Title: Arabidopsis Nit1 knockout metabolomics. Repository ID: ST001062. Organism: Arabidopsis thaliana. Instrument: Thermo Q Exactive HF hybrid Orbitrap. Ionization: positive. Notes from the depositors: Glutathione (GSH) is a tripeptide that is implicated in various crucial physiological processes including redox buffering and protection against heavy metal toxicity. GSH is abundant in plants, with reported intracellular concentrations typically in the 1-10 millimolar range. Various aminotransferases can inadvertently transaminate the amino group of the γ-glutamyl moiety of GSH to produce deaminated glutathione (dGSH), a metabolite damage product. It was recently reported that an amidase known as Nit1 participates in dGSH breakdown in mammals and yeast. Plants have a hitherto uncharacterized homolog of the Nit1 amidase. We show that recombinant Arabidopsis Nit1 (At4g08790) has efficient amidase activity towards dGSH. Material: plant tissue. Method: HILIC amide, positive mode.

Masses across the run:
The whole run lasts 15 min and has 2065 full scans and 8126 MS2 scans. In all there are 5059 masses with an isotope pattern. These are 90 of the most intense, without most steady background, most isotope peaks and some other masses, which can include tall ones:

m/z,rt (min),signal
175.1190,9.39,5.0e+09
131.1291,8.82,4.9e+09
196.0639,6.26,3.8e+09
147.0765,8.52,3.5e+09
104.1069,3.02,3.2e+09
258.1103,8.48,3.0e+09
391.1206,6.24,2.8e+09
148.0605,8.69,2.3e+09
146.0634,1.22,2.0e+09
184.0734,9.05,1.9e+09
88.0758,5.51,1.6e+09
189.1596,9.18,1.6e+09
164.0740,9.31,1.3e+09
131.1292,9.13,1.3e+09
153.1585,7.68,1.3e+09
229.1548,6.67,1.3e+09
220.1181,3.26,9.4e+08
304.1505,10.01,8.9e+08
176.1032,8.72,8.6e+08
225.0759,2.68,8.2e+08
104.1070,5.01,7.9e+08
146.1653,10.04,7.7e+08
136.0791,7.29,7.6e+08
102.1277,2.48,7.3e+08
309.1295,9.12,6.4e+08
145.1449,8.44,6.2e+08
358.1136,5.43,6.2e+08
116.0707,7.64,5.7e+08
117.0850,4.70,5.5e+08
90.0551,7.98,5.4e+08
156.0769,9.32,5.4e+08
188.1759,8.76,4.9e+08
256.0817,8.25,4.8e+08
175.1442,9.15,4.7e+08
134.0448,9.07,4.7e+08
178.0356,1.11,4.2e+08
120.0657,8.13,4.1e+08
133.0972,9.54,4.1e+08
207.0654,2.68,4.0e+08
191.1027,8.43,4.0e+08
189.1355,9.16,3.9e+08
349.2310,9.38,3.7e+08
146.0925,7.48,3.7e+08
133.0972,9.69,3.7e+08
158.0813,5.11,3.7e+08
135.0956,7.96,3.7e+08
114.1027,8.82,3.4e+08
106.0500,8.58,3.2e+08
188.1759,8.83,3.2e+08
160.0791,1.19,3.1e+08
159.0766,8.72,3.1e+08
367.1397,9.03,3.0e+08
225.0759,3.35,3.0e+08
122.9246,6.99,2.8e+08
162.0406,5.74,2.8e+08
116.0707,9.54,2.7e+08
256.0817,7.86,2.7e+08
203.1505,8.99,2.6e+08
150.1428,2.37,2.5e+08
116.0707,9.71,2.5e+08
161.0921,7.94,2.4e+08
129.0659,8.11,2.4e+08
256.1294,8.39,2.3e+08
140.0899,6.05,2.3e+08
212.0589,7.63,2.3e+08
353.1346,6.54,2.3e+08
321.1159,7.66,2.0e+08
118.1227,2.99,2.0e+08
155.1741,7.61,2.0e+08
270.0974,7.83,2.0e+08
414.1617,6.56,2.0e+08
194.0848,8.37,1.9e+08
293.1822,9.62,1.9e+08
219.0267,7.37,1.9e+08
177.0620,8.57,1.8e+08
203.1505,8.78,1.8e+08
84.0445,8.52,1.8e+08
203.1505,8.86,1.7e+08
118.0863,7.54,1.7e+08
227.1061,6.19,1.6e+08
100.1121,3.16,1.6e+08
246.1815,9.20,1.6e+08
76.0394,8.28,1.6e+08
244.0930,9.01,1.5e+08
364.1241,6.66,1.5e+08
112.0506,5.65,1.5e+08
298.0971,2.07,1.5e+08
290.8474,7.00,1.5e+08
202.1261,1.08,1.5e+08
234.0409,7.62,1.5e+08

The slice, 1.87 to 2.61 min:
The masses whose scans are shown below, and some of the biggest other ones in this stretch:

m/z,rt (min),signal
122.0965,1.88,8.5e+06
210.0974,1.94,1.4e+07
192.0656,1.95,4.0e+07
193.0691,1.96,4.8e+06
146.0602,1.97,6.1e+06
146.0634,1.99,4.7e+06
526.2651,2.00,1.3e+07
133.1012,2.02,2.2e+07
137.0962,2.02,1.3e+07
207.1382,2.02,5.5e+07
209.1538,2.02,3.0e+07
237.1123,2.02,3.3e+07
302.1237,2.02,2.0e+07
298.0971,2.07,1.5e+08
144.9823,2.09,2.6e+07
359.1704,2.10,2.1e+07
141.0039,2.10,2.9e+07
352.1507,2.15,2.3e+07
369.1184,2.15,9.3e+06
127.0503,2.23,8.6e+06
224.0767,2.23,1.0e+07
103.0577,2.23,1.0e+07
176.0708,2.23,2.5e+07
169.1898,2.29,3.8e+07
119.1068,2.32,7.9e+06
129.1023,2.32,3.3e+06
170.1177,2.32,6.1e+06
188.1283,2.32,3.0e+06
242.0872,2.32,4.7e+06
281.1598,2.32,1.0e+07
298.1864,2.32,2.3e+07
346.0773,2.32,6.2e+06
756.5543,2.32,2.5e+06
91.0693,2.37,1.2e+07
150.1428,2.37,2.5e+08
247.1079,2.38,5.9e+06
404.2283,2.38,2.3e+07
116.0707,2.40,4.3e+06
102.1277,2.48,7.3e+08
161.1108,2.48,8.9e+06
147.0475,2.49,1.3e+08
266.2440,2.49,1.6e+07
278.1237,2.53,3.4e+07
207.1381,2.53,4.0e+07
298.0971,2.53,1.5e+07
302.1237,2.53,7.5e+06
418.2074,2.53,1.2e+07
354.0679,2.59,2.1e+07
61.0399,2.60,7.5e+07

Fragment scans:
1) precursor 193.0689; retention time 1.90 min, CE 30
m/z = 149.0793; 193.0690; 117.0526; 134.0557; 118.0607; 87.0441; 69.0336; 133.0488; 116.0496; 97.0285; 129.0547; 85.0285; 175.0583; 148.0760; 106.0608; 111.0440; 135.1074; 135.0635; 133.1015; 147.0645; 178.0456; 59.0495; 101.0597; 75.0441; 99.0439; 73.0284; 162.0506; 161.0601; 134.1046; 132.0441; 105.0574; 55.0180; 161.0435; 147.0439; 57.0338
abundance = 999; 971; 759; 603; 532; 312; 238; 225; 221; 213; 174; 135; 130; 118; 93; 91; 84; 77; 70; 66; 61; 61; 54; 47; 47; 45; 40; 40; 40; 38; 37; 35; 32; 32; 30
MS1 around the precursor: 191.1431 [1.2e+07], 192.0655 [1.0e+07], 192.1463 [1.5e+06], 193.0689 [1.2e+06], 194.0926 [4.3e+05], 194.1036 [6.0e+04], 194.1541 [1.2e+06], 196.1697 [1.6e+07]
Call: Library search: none. No formula scored well. Precursor loses H2O to 175.0583, CO2 to 149.0793, C2H4O2 to 133.0488. Small ions: 133.1015 C10H13+, 129.0547 C6H9O3+, 101.0597 C5H9O2+, 87.0441 C4H7O2+, 85.0285 C4H5O2+, 69.0336 C4H5O+.

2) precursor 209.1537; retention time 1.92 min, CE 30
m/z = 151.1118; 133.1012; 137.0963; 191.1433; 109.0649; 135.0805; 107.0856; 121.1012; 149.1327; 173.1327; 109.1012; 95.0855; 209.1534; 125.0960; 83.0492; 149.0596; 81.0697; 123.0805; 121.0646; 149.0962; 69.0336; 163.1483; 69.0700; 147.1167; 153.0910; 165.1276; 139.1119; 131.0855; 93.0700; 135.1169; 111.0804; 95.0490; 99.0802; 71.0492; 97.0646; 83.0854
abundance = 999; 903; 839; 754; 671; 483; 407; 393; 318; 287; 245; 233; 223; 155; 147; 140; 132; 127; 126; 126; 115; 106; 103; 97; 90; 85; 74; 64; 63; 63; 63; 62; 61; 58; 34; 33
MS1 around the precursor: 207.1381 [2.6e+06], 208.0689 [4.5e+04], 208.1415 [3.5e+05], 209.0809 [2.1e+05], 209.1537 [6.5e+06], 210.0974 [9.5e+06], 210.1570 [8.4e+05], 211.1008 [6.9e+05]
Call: The ion is C13H21O2+.
Peak assignments: 69.0336 C4H5O+; 69.0700 C5H9+; 71.0492 C4H7O+; 81.0697 C6H9+; 83.0492 C5H7O+; 93.0700 C7H9+; 95.0490 C6H7O+; 95.0855 C7H11+; 99.0802 C6H11O+; 107.0856 C8H11+; 109.0649 C7H9O+; 109.1012 C8H13+; 111.0804 C7H11O+ (loss of C6H10O); 121.0646 C8H9O+ (loss of C5H12O); 121.1012 C9H13+ (loss of C4H8O2); 123.0805 C8H11O+ (loss of C5H10O); 125.0960 C8H13O+ (loss of C5H8O); 131.0855 C10H11+; 133.1012 C10H13+ (loss of C3H8O2); 135.0805 C9H11O+ (loss of C4H10O); 135.1169 C10H15+ (loss of C3H6O2); 137.0963 C9H13O+ (loss of C4H8O); 139.1119 C9H15O+ (loss of C4H6O); 147.1167 C11H15+ (loss of C2H6O2); 149.0962 C10H13O+ (loss of C3H8O); 149.1327 C11H17+ (loss of C2H4O2); 151.1118 C10H15O+ (loss of C3H6O); 153.0910 C9H13O2+ (loss of C4H8); 163.1483 C12H19+ (loss of CH2O2); 165.1276 C11H17O+ (loss of C2H4O); 173.1327 C13H17+ (loss of 2 H2O); 191.1433 C13H19O+ (loss of H2O); 209.1534 C13H21O2+ (precursor)

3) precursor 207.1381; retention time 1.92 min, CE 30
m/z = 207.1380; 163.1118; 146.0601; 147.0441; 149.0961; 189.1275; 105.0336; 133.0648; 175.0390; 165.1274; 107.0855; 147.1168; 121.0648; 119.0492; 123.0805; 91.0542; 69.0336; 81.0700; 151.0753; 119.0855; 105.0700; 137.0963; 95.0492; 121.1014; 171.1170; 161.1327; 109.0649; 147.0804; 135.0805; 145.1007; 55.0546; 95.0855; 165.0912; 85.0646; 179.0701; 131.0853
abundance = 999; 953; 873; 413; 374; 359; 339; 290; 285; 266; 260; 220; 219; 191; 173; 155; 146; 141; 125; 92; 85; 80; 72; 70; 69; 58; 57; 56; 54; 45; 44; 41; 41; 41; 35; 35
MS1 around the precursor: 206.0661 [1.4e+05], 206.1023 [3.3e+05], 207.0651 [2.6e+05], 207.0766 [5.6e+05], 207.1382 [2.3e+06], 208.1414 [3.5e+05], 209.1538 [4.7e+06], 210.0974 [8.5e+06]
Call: The ion is C13H19O2+.
Peak assignments: 55.0546 C4H7+; 69.0336 C4H5O+; 81.0700 C6H9+; 85.0646 C5H9O+; 91.0542 C7H7+; 95.0492 C6H7O+; 95.0855 C7H11+; 105.0336 C7H5O+; 105.0700 C8H9+; 107.0855 C8H11+; 109.0649 C7H9O+ (loss of C6H10O); 119.0492 C8H7O+ (loss of C5H12O); 119.0855 C9H11+ (loss of C4H8O2); 121.0648 C8H9O+ (loss of C5H10O); 121.1014 C9H13+ (loss of C4H6O2); 123.0805 C8H11O+ (loss of C5H8O); 133.0648 C9H9O+ (loss of C4H10O); 135.0805 C9H11O+ (loss of C4H8O); 137.0963 C9H13O+ (loss of C4H6O); 145.1007 C11H13+ (loss of C2H6O2); 147.0804 C10H11O+ (loss of C3H8O); 147.1168 C11H15+ (loss of C2H4O2); 149.0961 C10H13O+ (loss of C3H6O); 151.0753 C9H11O2+ (loss of C4H8); 161.1327 C12H17+ (loss of CH2O2); 163.1118 C11H15O+ (loss of C2H4O); 165.0912 C10H13O2+ (loss of C3H6); 165.1274 C11H17O+ (loss of C2H2O); 171.1170 C13H15+ (loss of 2 H2O); 189.1275 C13H17O+ (loss of H2O); 207.1380 C13H19O2+ (precursor)

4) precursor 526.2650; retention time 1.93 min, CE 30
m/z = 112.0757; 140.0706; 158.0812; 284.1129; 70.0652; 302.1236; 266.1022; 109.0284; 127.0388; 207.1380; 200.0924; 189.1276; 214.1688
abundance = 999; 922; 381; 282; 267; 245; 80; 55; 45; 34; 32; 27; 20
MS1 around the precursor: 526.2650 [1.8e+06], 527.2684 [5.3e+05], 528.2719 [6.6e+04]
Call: The ion is C26H40NO10+.
Peak assignments: 70.0652 C4H8N+; 109.0284 C6H5O2+; 112.0757 C6H10NO+; 127.0388 C6H7O3+; 140.0706 C7H10NO2+; 158.0812 C7H12NO3+; 266.1022 C13H16NO5+; 284.1129 C13H18NO6+; 302.1236 C13H20NO7+

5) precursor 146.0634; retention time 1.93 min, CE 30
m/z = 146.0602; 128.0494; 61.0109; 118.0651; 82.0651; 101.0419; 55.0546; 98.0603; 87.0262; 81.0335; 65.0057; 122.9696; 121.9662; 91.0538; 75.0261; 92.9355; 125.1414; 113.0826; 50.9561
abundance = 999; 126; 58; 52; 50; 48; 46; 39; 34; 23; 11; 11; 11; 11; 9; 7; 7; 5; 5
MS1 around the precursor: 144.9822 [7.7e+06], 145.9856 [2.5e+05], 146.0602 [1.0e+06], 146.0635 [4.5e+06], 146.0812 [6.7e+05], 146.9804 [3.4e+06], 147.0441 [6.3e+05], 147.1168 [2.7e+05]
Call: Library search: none. No formula scored well. Precursor loses CH3NO to 101.0419, CH4S to 98.0603. Small ions: 98.0603 C5H8NO+, 82.0651 C5H8N+, 55.0546 C4H7+.

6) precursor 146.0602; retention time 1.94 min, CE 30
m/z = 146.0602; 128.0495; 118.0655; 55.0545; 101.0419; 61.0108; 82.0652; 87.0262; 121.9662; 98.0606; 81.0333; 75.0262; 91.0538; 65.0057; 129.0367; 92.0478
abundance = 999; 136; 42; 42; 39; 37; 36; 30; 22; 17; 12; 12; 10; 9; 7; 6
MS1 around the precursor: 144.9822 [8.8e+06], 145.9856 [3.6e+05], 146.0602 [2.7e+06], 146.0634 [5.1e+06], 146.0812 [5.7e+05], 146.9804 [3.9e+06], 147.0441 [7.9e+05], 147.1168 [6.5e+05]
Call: The ion is C9H8NO+. The spectrum may be mixed.

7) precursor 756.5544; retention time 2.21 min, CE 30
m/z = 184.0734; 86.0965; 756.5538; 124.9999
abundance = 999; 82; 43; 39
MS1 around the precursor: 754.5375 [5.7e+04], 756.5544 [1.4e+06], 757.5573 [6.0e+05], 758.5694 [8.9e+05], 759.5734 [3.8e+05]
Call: Ion C42H79NO8P+, likely [M+H]+ of C42H78NO8P; structure open.
Peak assignments: 86.0965 C5H12N+; 184.0734 C5H15NO4P+; 756.5538 C42H79NO8P+ (precursor)

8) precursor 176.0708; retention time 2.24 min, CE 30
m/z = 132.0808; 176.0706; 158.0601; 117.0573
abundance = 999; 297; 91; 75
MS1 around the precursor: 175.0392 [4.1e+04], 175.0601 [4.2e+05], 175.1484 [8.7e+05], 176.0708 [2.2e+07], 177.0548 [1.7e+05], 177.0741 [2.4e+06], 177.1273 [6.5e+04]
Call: [M+H]+ of C10H9NO2; a weak lead is 1-Methylindole-3-carboxylic acid, Cn1cc(C(=O)O)c2ccccc21 or something close to it.
Peak assignments: 132.0808 C9H10N+ (loss of CO2); 158.0601 C10H8NO+ (loss of H2O); 176.0706 C10H10NO2+ (precursor)
Chance of each structure for C10H9NO2 [M+H]+: 1-Methylindole-3-carboxylic acid, Cn1cc(C(=O)O)c2ccccc21, p=26%; not listed, p=74%

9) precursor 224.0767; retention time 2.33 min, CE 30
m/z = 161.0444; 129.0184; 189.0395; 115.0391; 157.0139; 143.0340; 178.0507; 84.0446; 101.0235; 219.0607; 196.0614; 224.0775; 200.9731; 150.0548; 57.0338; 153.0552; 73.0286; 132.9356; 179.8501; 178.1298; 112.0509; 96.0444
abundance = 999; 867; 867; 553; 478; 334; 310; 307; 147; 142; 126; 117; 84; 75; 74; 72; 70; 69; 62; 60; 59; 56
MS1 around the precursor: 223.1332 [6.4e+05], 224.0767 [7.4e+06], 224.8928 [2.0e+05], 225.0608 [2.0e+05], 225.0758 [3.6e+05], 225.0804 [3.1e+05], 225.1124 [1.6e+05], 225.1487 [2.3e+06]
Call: The ion is C7H14NO7+.
Peak assignments: 57.0338 C3H5O+; 73.0286 C3H5O2+; 101.0235 C4H5O3+; 115.0391 C5H7O3+; 129.0184 C5H5O4+; 143.0340 C6H7O4+; 157.0139 C6H5O5+; 161.0444 C6H9O5+ (loss of CH5NO2); 189.0395 C7H9O6+ (loss of H2O + NH3); 224.0775 C7H14NO7+ (precursor)

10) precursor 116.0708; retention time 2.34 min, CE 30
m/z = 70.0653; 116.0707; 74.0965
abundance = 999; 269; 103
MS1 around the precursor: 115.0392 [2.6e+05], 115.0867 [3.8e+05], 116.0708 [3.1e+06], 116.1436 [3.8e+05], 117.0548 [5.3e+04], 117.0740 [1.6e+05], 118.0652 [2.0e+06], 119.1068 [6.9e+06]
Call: The ion is C5H10NO2+. Likely class: Carboxylic acids and derivatives. Possibly formed in the source.
Peak assignments: 70.0653 C4H8N+ (loss of CH2O2); 116.0707 C5H10NO2+ (precursor)

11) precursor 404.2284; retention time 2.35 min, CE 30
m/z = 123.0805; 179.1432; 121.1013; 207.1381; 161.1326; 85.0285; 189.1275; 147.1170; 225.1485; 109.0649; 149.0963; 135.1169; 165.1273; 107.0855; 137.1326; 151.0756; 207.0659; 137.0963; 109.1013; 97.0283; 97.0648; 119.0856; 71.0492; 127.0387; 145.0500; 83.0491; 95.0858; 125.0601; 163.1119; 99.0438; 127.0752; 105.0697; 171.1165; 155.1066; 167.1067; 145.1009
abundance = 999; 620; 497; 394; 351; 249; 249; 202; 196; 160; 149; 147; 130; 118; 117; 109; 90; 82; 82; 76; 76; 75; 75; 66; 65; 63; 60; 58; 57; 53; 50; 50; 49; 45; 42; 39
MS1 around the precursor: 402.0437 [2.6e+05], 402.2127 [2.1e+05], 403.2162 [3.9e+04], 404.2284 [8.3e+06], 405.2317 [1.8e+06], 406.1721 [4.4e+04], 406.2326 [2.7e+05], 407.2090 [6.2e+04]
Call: Ion C19H34NO8+, likely [M+NH4]+ of C19H30O8; structure open.
Peak assignments: 71.0492 C4H7O+; 83.0491 C5H7O+; 85.0285 C4H5O2+; 95.0858 C7H11+; 97.0283 C5H5O2+; 97.0648 C6H9O+; 99.0438 C5H7O2+; 105.0697 C8H9+; 107.0855 C8H11+; 109.0649 C7H9O+; 109.1013 C8H13+; 119.0856 C9H11+; 121.1013 C9H13+; 123.0805 C8H11O+; 125.0601 C7H9O2+; 127.0387 C6H7O3+; 127.0752 C7H11O2+; 135.1169 C10H15+; 137.0963 C9H13O+; 137.1326 C10H17+; 145.0500 C6H9O4+; 147.1170 C11H15+; 149.0963 C10H13O+; 151.0756 C9H11O2+; 155.1066 C9H15O2+; 161.1326 C12H17+; 163.1119 C11H15O+; 165.1273 C11H17O+; 167.1067 C10H15O2+; 171.1165 C13H15+; 179.1432 C12H19O+; 189.1275 C13H17O+; 207.0659 C11H11O4+; 207.1381 C13H19O2+; 225.1485 C13H21O3+

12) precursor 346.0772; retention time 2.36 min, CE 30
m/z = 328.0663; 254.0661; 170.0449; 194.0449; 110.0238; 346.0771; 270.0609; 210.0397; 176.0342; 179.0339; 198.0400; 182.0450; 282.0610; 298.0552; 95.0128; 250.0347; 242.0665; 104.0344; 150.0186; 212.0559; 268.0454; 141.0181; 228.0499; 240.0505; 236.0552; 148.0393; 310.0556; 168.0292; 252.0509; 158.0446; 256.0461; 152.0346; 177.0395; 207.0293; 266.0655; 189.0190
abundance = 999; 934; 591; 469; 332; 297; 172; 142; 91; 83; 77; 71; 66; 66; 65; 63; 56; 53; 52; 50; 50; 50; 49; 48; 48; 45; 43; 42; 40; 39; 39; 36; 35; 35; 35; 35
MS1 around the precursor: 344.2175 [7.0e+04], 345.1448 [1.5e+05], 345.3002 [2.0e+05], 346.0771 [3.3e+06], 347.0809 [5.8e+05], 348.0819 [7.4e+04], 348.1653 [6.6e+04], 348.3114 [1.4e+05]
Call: The ion is C13H16NO10+.
Peak assignments: 95.0128 C5H3O2+; 104.0344 C3H6NO3+; 110.0238 C5H4NO2+; 141.0181 C6H5O4+; 148.0393 C8H6NO2+; 150.0186 C7H4NO3+; 168.0292 C7H6NO4+; 170.0449 C7H8NO4+; 176.0342 C9H6NO3+; 179.0339 C9H7O4+; 182.0450 C8H8NO4+; 194.0449 C9H8NO4+; 198.0400 C8H8NO5+; 210.0397 C9H8NO5+; 212.0559 C9H10NO5+; 228.0499 C9H10NO6+; 236.0552 C11H10NO5+; 240.0505 C10H10NO6+; 242.0665 C10H12NO6+; 250.0347 C11H8NO6+; 252.0509 C11H10NO6+ (loss of C2H6O4); 254.0661 C11H12NO6+ (loss of C2H4O4); 268.0454 C11H10NO7+ (loss of C2H6O3); 270.0609 C11H12NO7+ (loss of C2H4O3); 282.0610 C12H12NO7+ (loss of CH2O2 + H2O); 298.0552 C12H12NO8+ (loss of CH4O2); 310.0556 C13H12NO8+ (loss of 2 H2O); 328.0663 C13H14NO9+ (loss of H2O); 346.0771 C13H16NO10+ (precursor)

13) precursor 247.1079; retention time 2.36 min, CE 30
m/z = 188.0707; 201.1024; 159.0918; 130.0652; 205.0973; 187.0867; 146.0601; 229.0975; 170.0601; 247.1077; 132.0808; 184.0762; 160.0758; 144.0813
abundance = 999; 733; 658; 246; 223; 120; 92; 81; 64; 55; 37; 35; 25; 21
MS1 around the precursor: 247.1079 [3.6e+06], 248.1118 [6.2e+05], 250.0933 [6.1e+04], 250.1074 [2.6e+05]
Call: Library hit: N-Acetyltryptophan; C13H14N2O3; [M+H]+; CC(O)=NC(Cc1c[nH]c2ccccc12)C(=O)O.
Peak assignments: 130.0652 C9H8N+ indolylmethyl (quinolinium); 132.0808 C9H10N+ from *Cc1c[nH]c2ccccc12; 144.0813 C10H10N+; 146.0601 C9H8NO+; 159.0918 C10H11N2+ tryptophan immonium; 160.0758 C10H10NO+ (loss of C3H5NO2); 170.0601 C11H8NO+ (loss of C2H7NO2); 184.0762 C12H10NO+ (loss of CH5NO2); 187.0867 C11H11N2O+ (loss of C2H4O2); 188.0707 C11H10NO2+ from *C(Cc1c[nH]c2ccccc12)C(=O)O; 201.1024 C12H13N2O+ (loss of CH2O2); 205.0973 C11H13N2O2+ (loss of C2H2O); 229.0975 C13H13N2O2+ (loss of H2O); 247.1077 C13H15N2O3+ (precursor)

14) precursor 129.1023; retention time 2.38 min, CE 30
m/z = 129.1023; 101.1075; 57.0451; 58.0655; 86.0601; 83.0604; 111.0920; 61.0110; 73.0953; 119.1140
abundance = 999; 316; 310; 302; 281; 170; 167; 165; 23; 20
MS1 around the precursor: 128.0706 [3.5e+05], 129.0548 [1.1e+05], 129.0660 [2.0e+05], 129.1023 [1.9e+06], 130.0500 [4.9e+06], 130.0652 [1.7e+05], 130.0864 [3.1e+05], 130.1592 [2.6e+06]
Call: Ion C6H13N2O+, likely [M+H]+ of C6H12N2O; structure open.
Peak assignments: 57.0451 C2H5N2+ (loss of C4H8O); 58.0655 C3H8N+ (loss of C3H5NO); 83.0604 C4H7N2+ (loss of C2H6O); 86.0601 C4H8NO+ (loss of C2H5N); 101.1075 C5H13N2+ (loss of CO); 111.0920 C6H11N2+ (loss of H2O); 129.1023 C6H13N2O+ (precursor)

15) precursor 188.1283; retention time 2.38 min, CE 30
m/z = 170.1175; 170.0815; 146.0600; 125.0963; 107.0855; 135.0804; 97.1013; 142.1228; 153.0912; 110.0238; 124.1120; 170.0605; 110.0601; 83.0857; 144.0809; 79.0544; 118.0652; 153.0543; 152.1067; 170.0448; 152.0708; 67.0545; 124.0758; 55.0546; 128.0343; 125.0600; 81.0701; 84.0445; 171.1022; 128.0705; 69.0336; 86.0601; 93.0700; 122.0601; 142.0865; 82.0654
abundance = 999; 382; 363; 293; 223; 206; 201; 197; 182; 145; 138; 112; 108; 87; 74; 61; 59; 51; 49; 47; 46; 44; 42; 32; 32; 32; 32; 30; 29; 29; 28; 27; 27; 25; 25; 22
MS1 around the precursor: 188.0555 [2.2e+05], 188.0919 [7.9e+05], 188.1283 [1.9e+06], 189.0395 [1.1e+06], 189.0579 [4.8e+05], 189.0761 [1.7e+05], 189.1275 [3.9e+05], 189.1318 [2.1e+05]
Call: Ion C9H18NO3+, likely [M+H]+ of C9H17NO3; structure open.
Peak assignments: 67.0545 C5H7+; 79.0544 C6H7+; 83.0857 C6H11+; 97.1013 C7H13+ (loss of C2H5NO3); 107.0855 C8H11+; 110.0601 C6H8NO+; 118.0652 C8H8N+; 124.0758 C7H10NO+; 124.1120 C8H14N+ (loss of CH2O2 + H2O); 125.0963 C8H13O+ (loss of CH5NO2); 135.0804 C9H11O+ (loss of 2 H2O + NH3); 142.1228 C8H16NO+ (loss of CH2O2); 152.1067 C9H14NO+ (loss of 2 H2O); 153.0912 C9H13O2+ (loss of H2O + NH3); 170.1175 C9H16NO2+ (loss of H2O)

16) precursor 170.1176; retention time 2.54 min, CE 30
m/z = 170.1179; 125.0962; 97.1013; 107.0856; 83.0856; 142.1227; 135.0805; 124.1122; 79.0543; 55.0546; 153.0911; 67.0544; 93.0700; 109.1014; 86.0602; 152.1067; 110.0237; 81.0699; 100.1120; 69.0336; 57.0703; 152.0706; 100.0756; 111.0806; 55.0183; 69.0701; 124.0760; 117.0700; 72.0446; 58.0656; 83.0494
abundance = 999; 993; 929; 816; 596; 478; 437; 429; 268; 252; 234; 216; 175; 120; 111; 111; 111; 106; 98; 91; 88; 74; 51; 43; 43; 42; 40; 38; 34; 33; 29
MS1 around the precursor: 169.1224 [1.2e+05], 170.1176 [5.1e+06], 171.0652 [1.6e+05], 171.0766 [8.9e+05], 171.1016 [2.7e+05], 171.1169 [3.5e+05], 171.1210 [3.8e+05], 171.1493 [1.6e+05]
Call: The ion is C9H16NO2+.
Peak assignments: 55.0183 C3H3O+; 55.0546 C4H7+; 57.0703 C4H9+; 67.0544 C5H7+; 69.0336 C4H5O+; 69.0701 C5H9+; 79.0543 C6H7+ (loss of C3H9NO2); 81.0699 C6H9+ (loss of C3H7NO2); 83.0856 C6H11+ (loss of C3H5NO2); 86.0602 C4H8NO+ (loss of C5H8O); 93.0700 C7H9+ (loss of C2H7NO2); 97.1013 C7H13+ (loss of C2H3NO2); 100.0756 C5H10NO+ (loss of C4H6O); 100.1120 C6H14N+ (loss of C3H2O2); 107.0856 C8H11+ (loss of CH5NO2); 109.1014 C8H13+ (loss of CH3NO2); 111.0806 C7H11O+ (loss of C2H5NO); 124.1122 C8H14N+ (loss of CH2O2); 125.0962 C8H13O+ (loss of CH3NO); 135.0805 C9H11O+ (loss of H2O + NH3); 142.1227 C8H16NO+ (loss of CO); 152.1067 C9H14NO+ (loss of H2O); 153.0911 C9H13O2+ (loss of NH3); 170.1179 C9H16NO2+ (precursor)
Chance of each structure for C9H17NO3 [M+H-H2O]+: 9-amino-9-oxononanoic acid, NC(=O)CCCCCCCC(=O)O, p=10%; not listed, p=90%

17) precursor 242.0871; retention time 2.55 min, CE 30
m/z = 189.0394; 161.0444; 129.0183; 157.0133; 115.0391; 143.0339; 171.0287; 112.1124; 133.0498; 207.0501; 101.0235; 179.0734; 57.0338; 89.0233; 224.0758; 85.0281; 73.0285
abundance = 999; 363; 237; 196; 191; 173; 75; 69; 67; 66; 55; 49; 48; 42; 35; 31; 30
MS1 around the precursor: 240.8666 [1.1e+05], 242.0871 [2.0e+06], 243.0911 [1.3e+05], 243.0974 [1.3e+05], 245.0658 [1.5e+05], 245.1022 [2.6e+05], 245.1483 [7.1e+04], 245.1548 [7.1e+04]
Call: Ion C7H16NO8+, likely [M+NH4]+ of C7H12O8; structure open.
Peak assignments: 57.0338 C3H5O+; 89.0233 C3H5O3+; 101.0235 C4H5O3+; 115.0391 C5H7O3+; 129.0183 C5H5O4+; 133.0498 C5H9O4+; 143.0339 C6H7O4+; 157.0133 C6H5O5+; 161.0444 C6H9O5+; 171.0287 C7H7O5+; 189.0394 C7H9O6+ (loss of 2 H2O + NH3); 207.0501 C7H11O7+ (loss of H2O + NH3)
Chance of each structure for C7H12O8 [M+NH4]+: 2,3,5-trihydroxy-4-methoxyhexanedioic acid, COC(C(O)C(=O)O)C(O)C(O)C(=O)O, p=7%; 3,4,5,6-tetrahydroxy-4-methoxyoxane-2-carboxylic acid, COC1(O)C(O)C(O)OC(C(=O)O)C1O, p=4%; 3,4,5,6-tetrahydroxy-3-methoxyoxane-2-carboxylic acid, COC1(O)C(C(=O)O)OC(O)C(O)C1O, p=4%; 2,3,4-trihydroxy-5-methoxyhexanedioic acid, COC(C(=O)O)C(O)C(O)C(O)C(=O)O (in silico), p=3%; not listed, p=82%

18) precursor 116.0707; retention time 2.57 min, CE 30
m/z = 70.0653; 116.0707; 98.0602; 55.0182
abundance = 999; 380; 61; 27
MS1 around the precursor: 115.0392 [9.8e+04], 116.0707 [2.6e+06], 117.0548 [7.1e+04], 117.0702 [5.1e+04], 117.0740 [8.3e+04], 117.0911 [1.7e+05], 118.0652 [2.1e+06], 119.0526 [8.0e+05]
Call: The ion is C5H10NO2+. Possibly formed in the source.
Peak assignments: 70.0653 C4H8N+ (loss of CH2O2); 98.0602 C5H8NO+ (loss of H2O); 116.0707 C5H10NO2+ (precursor)

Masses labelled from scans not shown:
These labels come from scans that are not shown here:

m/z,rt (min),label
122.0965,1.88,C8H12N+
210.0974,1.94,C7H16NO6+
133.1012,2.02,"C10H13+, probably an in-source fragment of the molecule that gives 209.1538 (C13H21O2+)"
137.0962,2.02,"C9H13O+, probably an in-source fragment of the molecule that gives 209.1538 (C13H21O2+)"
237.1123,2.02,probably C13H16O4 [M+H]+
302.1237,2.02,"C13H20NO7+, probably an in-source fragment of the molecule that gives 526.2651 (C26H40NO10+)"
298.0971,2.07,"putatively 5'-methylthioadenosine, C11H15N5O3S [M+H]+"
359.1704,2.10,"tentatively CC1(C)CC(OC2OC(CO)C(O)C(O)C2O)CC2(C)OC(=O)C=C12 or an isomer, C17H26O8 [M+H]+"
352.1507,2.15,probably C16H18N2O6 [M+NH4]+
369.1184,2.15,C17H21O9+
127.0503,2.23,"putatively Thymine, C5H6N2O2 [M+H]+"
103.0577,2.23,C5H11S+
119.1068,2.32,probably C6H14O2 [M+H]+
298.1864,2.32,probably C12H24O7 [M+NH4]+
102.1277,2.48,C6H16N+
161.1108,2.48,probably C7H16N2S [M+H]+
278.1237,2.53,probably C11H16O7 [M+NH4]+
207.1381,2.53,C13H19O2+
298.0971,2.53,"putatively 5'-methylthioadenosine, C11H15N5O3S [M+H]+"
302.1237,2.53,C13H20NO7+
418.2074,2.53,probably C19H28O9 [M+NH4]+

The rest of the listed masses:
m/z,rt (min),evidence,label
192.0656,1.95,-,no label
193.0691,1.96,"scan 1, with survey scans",probably an isotope peak of 192.0656
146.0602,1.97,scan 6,probably C9H8NO+ (the spectrum may be mixed)
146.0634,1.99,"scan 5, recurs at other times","no label (perhaps background, or a peak's tail)"
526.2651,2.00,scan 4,C26H40NO10+
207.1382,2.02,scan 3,C13H19O2+
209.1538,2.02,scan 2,C13H21O2+
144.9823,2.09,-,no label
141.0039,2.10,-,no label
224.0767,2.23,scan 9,C7H14NO7+
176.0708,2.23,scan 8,"tentatively 1-Methylindole-3-carboxylic acid or an isomer, C10H9NO2 [M+H]+"
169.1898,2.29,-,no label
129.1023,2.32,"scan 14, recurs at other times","probably C6H12N2O [M+H]+ (perhaps background, or a peak's tail)"
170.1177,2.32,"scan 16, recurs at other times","C9H16NO2+ (perhaps background, or a peak's tail)"
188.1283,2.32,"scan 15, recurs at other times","probably C9H17NO3 [M+H]+ (perhaps background, or a peak's tail)"
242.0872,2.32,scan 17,probably C7H12O8 [M+NH4]+
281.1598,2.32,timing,probably [M+H]+ of the molecule that gives 298.1864 (C12H24O7)
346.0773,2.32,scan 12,C13H16NO10+
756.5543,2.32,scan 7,probably C42H78NO8P [M+H]+
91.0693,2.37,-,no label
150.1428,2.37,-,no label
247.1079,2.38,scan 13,"putatively N-Acetyltryptophan, C13H14N2O3 [M+H]+"
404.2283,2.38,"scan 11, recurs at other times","probably C19H30O8 [M+NH4]+ (perhaps background, or a peak's tail)"
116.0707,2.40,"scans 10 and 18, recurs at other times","C5H10NO2+ (perhaps background, or a peak's tail)"
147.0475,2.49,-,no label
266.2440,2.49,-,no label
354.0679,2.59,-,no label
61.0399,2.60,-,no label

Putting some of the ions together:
- At 2.32 min, 2 masses probably come from one molecule, C12H24O7: 298.1864 [M+NH4]+ and 281.1598 [M+H]+.